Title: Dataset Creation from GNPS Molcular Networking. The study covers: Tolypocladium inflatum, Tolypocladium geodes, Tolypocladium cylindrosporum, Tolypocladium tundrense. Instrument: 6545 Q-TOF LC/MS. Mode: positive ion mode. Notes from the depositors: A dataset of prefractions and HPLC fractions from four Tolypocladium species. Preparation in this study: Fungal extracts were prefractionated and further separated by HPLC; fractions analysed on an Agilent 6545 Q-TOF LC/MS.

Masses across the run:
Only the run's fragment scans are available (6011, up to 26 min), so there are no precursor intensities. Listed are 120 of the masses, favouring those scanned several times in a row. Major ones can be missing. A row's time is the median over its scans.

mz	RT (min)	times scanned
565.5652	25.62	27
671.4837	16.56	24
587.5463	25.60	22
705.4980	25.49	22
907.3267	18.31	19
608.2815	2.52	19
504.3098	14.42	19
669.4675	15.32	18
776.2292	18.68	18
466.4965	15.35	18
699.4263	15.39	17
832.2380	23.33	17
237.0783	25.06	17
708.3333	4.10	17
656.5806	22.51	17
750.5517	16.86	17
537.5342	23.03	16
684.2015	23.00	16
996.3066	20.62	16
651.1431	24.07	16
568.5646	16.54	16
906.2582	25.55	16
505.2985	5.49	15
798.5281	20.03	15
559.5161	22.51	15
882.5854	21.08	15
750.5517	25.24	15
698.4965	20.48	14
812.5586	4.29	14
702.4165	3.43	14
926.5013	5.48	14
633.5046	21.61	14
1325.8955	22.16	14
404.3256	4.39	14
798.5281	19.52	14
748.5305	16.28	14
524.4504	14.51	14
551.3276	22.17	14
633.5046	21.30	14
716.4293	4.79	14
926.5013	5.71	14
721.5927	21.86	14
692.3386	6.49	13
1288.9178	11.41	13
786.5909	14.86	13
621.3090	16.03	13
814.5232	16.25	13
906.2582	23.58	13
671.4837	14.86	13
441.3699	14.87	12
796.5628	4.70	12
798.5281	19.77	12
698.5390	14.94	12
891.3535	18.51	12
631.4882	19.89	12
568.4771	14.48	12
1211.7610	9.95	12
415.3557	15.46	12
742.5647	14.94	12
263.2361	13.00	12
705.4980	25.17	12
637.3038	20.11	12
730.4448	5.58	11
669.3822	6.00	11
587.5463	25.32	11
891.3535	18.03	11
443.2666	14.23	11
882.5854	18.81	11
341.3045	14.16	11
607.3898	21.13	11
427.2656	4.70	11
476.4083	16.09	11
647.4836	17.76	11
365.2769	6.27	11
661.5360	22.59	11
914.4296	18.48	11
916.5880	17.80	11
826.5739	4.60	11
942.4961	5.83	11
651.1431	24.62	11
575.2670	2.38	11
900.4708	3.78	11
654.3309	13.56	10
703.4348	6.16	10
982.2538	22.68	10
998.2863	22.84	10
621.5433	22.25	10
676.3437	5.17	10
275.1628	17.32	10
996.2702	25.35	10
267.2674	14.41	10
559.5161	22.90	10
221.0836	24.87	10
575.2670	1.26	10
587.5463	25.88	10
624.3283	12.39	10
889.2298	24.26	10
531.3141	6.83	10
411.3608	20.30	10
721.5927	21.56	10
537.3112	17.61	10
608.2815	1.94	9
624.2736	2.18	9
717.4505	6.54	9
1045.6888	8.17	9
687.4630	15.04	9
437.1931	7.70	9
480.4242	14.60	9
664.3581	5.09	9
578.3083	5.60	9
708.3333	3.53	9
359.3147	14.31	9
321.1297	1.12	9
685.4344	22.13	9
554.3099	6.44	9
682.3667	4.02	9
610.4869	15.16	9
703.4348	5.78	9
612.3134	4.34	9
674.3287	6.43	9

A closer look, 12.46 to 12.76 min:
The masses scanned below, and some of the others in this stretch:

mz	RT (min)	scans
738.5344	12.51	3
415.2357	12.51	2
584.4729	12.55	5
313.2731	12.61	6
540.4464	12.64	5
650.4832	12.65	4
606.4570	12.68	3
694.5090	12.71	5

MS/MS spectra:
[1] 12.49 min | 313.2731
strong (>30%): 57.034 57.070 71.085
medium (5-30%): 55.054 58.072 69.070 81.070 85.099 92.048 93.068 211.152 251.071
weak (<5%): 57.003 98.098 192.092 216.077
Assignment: The ion is C19H37O3+.
Assigned peaks: 55.054 C4H7+ | 57.034 C3H5O+ | 57.070 C4H9+ | 69.070 C5H9+ | 71.085 C5H11+ | 81.070 C6H9+

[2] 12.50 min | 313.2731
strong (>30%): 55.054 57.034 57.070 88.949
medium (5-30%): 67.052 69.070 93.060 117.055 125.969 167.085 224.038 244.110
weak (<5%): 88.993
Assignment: The ion is C19H37O3+.
Assigned peaks: 55.054 C4H7+ | 57.034 C3H5O+ | 57.070 C4H9+ | 69.070 C5H9+ | 117.055 C5H9O3+
Candidates for C19H36O3 [M+H]+, with the chance of each: Glycidyl Palmitate, CCCCCCCCCCCCCCCC(=O)OCC1CO1 (9%) | other (91%)

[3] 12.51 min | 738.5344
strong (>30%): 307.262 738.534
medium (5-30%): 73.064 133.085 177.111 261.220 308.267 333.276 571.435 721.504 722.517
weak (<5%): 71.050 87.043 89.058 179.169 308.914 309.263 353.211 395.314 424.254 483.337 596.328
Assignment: Ion formula probably C38H76NO12+.
Assigned peaks: 73.064 C4H9O+ | 87.043 C4H7O2+ | 133.085 C6H13O3+ | 177.111 C8H17O4+ | 261.220 C18H29O+ | 307.262 C20H35O2+ | 353.211 C23H29O3+ | 395.314 C24H43O4+ | 721.504 C38H73O12+ | 738.534 C38H76NO12+ (precursor)

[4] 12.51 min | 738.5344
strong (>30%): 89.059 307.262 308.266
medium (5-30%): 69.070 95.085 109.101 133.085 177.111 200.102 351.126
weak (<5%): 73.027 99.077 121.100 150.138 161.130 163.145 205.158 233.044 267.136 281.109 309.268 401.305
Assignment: Ion formula probably C36H77NNaO12+. This ion alone may not settle the call.
Assigned peaks: 69.070 C5H9+ | 89.059 C4H9O2+ | 95.085 C7H11+ | 109.101 C8H13+ | 133.085 C6H13O3+ | 177.111 C8H17O4+

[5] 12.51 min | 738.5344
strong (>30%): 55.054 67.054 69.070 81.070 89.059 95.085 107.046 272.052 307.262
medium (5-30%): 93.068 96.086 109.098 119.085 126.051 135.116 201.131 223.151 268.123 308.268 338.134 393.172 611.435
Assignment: Fragments with one fitting formula: 135.116 C10H15+, 119.085 C9H11+, 95.085 C7H11+, 89.059 C4H9O2+, 81.070 C6H9+, 69.070 C5H9+, 67.054 C5H7+, 55.054 C4H7+. No formula scored well. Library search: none.

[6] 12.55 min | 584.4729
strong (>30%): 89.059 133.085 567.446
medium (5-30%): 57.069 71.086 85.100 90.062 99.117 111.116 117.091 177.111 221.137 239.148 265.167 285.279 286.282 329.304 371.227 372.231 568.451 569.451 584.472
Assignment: [M+NH4]+ of C30H62O9; a weak lead is CCCCCCCCCCCCCCOCCOCCOCCOCCOCCOCCOCCOCCO or something close to it. Class: Organooxygen compounds.
Assigned peaks: 57.069 C4H9+ | 71.086 C5H11+ | 85.100 C6H13+ | 89.059 C4H9O2+ | 99.117 C7H15+ | 111.116 C8H15+ | 117.091 C6H13O2+ | 133.085 C6H13O3+ | 177.111 C8H17O4+ | 221.137 C10H21O5+ | 239.148 C10H23O6+ | 285.279 C18H37O2+ | 371.227 C16H35O9+ | 567.446 C30H63O9+ | 584.472 C30H66NO9+ (precursor)

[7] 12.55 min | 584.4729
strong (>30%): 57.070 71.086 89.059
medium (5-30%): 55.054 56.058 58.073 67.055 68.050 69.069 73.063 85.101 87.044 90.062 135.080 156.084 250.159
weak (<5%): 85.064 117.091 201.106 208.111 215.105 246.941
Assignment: Ion formula probably C30H66NO9+. A better scan would help confirm this.
Assigned peaks: 55.054 C4H7+ | 57.070 C4H9+ | 67.055 C5H7+ | 69.069 C5H9+ | 71.086 C5H11+ | 85.101 C6H13+ | 87.044 C4H7O2+ | 89.059 C4H9O2+ | 117.091 C6H13O2+ | 135.080 C9H11O+ | 215.105 C14H15O2+
Candidates for C30H62O9 [M+NH4]+, with the chance of each: CCCCCCCCCCCCCCOCCOCCOCCOCCOCCOCCOCCOCCO (24%) | CCCCCCCCOCCOCCOCCOCCOCCOCCOCCOCCOCCCCCC (3%) | CCCCCCCOCCOCCOCCOCCOCCOCCOCCOCCOCCCCCCC (3%) | other (70%)

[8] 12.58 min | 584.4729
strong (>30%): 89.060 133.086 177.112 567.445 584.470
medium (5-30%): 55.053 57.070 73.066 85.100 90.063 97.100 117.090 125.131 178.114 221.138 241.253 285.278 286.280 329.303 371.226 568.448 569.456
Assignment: [M+NH4]+ of C30H62O9; a weak lead is CCCCCCCCCCCCCCOCCOCCOCCOCCOCCOCCOCCOCCO or something close to it.
Assigned peaks: 55.053 C4H7+ | 57.070 C4H9+ | 89.060 C4H9O2+ | 97.100 C7H13+ | 117.090 C6H13O2+ | 125.131 C9H17+ | 133.086 C6H13O3+ | 177.112 C8H17O4+ | 221.138 C10H21O5+ | 241.253 C16H33O+ | 285.278 C18H37O2+ | 371.226 C16H35O9+ | 567.445 C30H63O9+ | 584.470 C30H66NO9+ (precursor)

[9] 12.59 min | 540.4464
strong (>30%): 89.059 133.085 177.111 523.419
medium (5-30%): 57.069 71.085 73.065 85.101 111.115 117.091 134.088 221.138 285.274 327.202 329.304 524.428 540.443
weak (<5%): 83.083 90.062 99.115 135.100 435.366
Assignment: [M+NH4]+ of C28H58O8; a weak lead is CCCCCCCCCCCCCCOCCOCCOCCOCCOCCOCCOCCO or something close to it.
Assigned peaks: 57.069 C4H9+ | 71.085 C5H11+ | 73.065 C4H9O+ | 85.101 C6H13+ | 117.091 C6H13O2+ | 327.202 C14H31O8+ | 523.419 C28H59O8+ | 540.443 C28H62NO8+ (precursor)

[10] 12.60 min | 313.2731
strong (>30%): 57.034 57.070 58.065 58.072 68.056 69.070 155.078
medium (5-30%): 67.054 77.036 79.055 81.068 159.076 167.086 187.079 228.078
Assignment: The ion is C19H37O3+.
Assigned peaks: 57.034 C3H5O+ | 57.070 C4H9+ | 67.054 C5H7+ | 69.070 C5H9+ | 79.055 C6H7+

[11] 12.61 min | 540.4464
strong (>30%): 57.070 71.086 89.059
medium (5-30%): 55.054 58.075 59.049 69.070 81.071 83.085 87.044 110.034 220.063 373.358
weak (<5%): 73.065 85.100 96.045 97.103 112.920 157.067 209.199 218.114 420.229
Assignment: C28H62NO8+; most likely C28H58O8 as [M+NH4]+. No structure assigned.
Assigned peaks: 55.054 C4H7+ | 57.070 C4H9+ | 59.049 C3H7O+ | 69.070 C5H9+ | 71.086 C5H11+ | 73.065 C4H9O+ | 81.071 C6H9+ | 83.085 C6H11+ | 87.044 C4H7O2+
Candidates for C28H58O8 [M+NH4]+, with the chance of each: CCCCCCCCCCCCCCOCCOCCOCCOCCOCCOCCOCCO (13%) | CCCCCCCCCCOCC(C)OCC(C)OCC(C)OCC(C)OCCOCCOCCO (in silico) (10%) | CCCCCCCCCCCCOCC(C)OCC(C)OCCOCCOCCOCCOCCO (7%) | other (70%)

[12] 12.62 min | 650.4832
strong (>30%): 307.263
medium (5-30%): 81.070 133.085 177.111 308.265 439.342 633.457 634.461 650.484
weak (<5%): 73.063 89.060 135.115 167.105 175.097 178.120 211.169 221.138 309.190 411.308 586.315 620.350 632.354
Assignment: C34H68NO10+; most likely C34H64O10 as [M+NH4]+. No structure assigned.
Assigned peaks: 81.070 C6H9+ | 175.097 C8H15O4+ | 307.263 C20H35O2+ | 633.457 C34H65O10+ | 650.484 C34H68NO10+ (precursor)
Candidates for C34H64O10 [M+NH4]+, with the chance of each: CCCCCC=CCC=CCCCCCCCC(=O)OCCOCCOCCOCCOCCOCCOCCOCCO (in silico) (19%) | other (81%)

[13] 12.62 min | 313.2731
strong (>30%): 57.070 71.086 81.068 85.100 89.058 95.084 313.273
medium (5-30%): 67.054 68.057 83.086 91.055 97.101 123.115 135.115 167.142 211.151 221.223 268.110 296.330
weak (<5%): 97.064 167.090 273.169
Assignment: The ion is C19H37O3+. A better scan would help confirm this.
Assigned peaks: 57.070 C4H9+ | 67.054 C5H7+ | 71.086 C5H11+ | 83.086 C6H11+ | 91.055 C7H7+ | 97.101 C7H13+ | 313.273 C19H37O3+ (precursor)

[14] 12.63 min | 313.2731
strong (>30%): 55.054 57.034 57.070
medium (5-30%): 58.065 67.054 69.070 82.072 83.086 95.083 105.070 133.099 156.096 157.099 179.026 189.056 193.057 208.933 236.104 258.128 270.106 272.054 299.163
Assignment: The ion is C19H37O3+.
Assigned peaks: 55.054 C4H7+ | 57.034 C3H5O+ | 57.070 C4H9+ | 67.054 C5H7+ | 69.070 C5H9+ | 83.086 C6H11+ | 105.070 C8H9+

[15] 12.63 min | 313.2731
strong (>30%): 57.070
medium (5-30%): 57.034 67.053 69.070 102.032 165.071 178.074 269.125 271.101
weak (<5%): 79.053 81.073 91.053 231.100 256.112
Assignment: The ion is C19H37O3+.
Assigned peaks: 57.034 C3H5O+ | 57.070 C4H9+ | 67.053 C5H7+ | 69.070 C5H9+ | 91.053 C7H7+

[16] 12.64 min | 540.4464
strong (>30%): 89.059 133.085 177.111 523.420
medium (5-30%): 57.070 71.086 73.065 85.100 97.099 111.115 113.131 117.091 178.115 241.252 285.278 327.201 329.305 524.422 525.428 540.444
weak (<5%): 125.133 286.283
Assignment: [M+NH4]+ of C28H58O8; a weak lead is CCCCCCCCCCCCCCOCCOCCOCCOCCOCCOCCOCCO or something close to it.
Assigned peaks: 57.070 C4H9+ | 71.086 C5H11+ | 73.065 C4H9O+ | 85.100 C6H13+ | 117.091 C6H13O2+ | 125.133 C9H17+ | 241.252 C16H33O+ | 285.278 C18H37O2+ | 327.201 C14H31O8+ | 523.420 C28H59O8+ | 540.444 C28H62NO8+ (precursor)

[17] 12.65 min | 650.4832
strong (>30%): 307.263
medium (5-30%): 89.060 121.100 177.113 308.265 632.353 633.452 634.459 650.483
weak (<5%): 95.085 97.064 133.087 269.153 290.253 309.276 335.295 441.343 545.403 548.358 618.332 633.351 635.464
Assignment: C34H68NO10+; most likely C34H64O10 as [M+NH4]+. No structure assigned. A better scan would help confirm this.
Assigned peaks: 121.100 C9H13+ | 307.263 C20H35O2+ | 335.295 C22H39O2+ | 650.483 C34H68NO10+ (precursor)
Candidates for C34H64O10 [M+NH4]+, with the chance of each: CCCCCC=CCC=CCCCCCCCC(=O)OCCOCCOCCOCCOCCOCCOCCOCCO (in silico) (14%) | other (86%)

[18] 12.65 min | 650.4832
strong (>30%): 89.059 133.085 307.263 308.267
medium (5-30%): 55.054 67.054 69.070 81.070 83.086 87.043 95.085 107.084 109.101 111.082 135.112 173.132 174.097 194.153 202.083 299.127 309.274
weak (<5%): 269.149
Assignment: C34H68NO10+; most likely C34H64O10 as [M+NH4]+. No structure assigned. A better scan would help confirm this.
Assigned peaks: 55.054 C4H7+ | 67.054 C5H7+ | 69.070 C5H9+ | 81.070 C6H9+ | 83.086 C6H11+ | 87.043 C4H7O2+ | 95.085 C7H11+ | 109.101 C8H13+ | 173.132 C13H17+ | 194.153 C12H20NO+ | 299.127 C18H19O4+ | 307.263 C20H35O2+
Candidates for C34H64O10 [M+NH4]+, with the chance of each: CCCCCC=CCC=CCCCCCCCC(=O)OCCOCCOCCOCCOCCOCCOCCOCCO (in silico) (14%) | other (86%)

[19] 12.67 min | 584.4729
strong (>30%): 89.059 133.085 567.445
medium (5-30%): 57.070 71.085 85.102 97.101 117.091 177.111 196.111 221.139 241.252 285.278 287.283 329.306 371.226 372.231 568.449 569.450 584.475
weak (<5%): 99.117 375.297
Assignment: [M+NH4]+ of C30H62O9; a weak lead is CCCCCCCCCCCCCCOCCOCCOCCOCCOCCOCCOCCOCCO or something close to it.
Assigned peaks: 57.070 C4H9+ | 71.085 C5H11+ | 85.102 C6H13+ | 89.059 C4H9O2+ | 97.101 C7H13+ | 99.117 C7H15+ | 117.091 C6H13O2+ | 133.085 C6H13O3+ | 196.111 C14H14N+ | 221.139 C10H21O5+ | 241.252 C16H33O+ | 285.278 C18H37O2+ | 371.226 C16H35O9+ | 567.445 C30H63O9+ | 584.475 C30H66NO9+ (precursor)

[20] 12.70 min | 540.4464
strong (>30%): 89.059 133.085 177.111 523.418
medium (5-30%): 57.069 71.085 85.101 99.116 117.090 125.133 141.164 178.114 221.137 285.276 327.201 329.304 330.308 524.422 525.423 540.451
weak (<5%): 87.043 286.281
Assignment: [M+NH4]+ of C28H58O8; a weak lead is CCCCCCCCCCCCCCOCCOCCOCCOCCOCCOCCOCCO or something close to it.
Assigned peaks: 57.069 C4H9+ | 71.085 C5H11+ | 85.101 C6H13+ | 87.043 C4H7O2+ | 99.116 C7H15+ | 117.090 C6H13O2+ | 125.133 C9H17+ | 141.164 C10H21+ | 327.201 C14H31O8+ | 523.418 C28H59O8+ | 540.451 C28H62NO8+ (precursor)

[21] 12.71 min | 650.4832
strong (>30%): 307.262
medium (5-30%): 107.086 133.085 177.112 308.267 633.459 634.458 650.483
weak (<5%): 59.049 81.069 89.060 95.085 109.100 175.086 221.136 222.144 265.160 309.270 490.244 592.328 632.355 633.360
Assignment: C34H68NO10+; most likely C34H64O10 as [M+NH4]+. No structure assigned.
Assigned peaks: 95.085 C7H11+ | 107.086 C8H11+ | 307.262 C20H35O2+ | 633.459 C34H65O10+ | 650.483 C34H68NO10+ (precursor)
Candidates for C34H64O10 [M+NH4]+, with the chance of each: CCCCCC=CCC=CCCCCCCCC(=O)OCCOCCOCCOCCOCCOCCOCCOCCO (in silico) (19%) | other (81%)

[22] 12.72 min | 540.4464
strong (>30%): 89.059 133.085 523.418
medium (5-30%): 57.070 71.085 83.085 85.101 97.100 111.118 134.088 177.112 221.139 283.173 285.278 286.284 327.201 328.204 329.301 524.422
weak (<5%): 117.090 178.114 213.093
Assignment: [M+NH4]+ of C28H58O8; a weak lead is CCCCCCCCCCCCCCOCCOCCOCCOCCOCCOCCOCCO or something close to it.
Assigned peaks: 57.070 C4H9+ | 71.085 C5H11+ | 83.085 C6H11+ | 85.101 C6H13+ | 97.100 C7H13+ | 283.173 C12H27O7+ | 285.278 C18H37O2+ | 327.201 C14H31O8+ | 523.418 C28H59O8+

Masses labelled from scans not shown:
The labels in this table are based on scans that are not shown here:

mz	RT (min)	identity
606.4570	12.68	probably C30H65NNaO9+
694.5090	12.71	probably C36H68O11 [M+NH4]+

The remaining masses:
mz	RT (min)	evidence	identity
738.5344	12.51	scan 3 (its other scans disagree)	tentatively C38H76NO12+
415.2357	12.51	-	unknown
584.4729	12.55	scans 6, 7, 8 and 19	tentatively CCCCCCCCCCCCCCOCCOCCOCCOCCOCCOCCOCCOCCO or an isomer, C30H62O9 [M+NH4]+, usually a lab contaminant
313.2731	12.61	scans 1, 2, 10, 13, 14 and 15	C19H37O3+
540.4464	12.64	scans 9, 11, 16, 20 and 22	tentatively CCCCCCCCCCCCCCOCCOCCOCCOCCOCCOCCOCCO or an isomer, C28H58O8 [M+NH4]+, usually a lab contaminant
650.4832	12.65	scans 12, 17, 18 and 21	probably C34H64O10 [M+NH4]+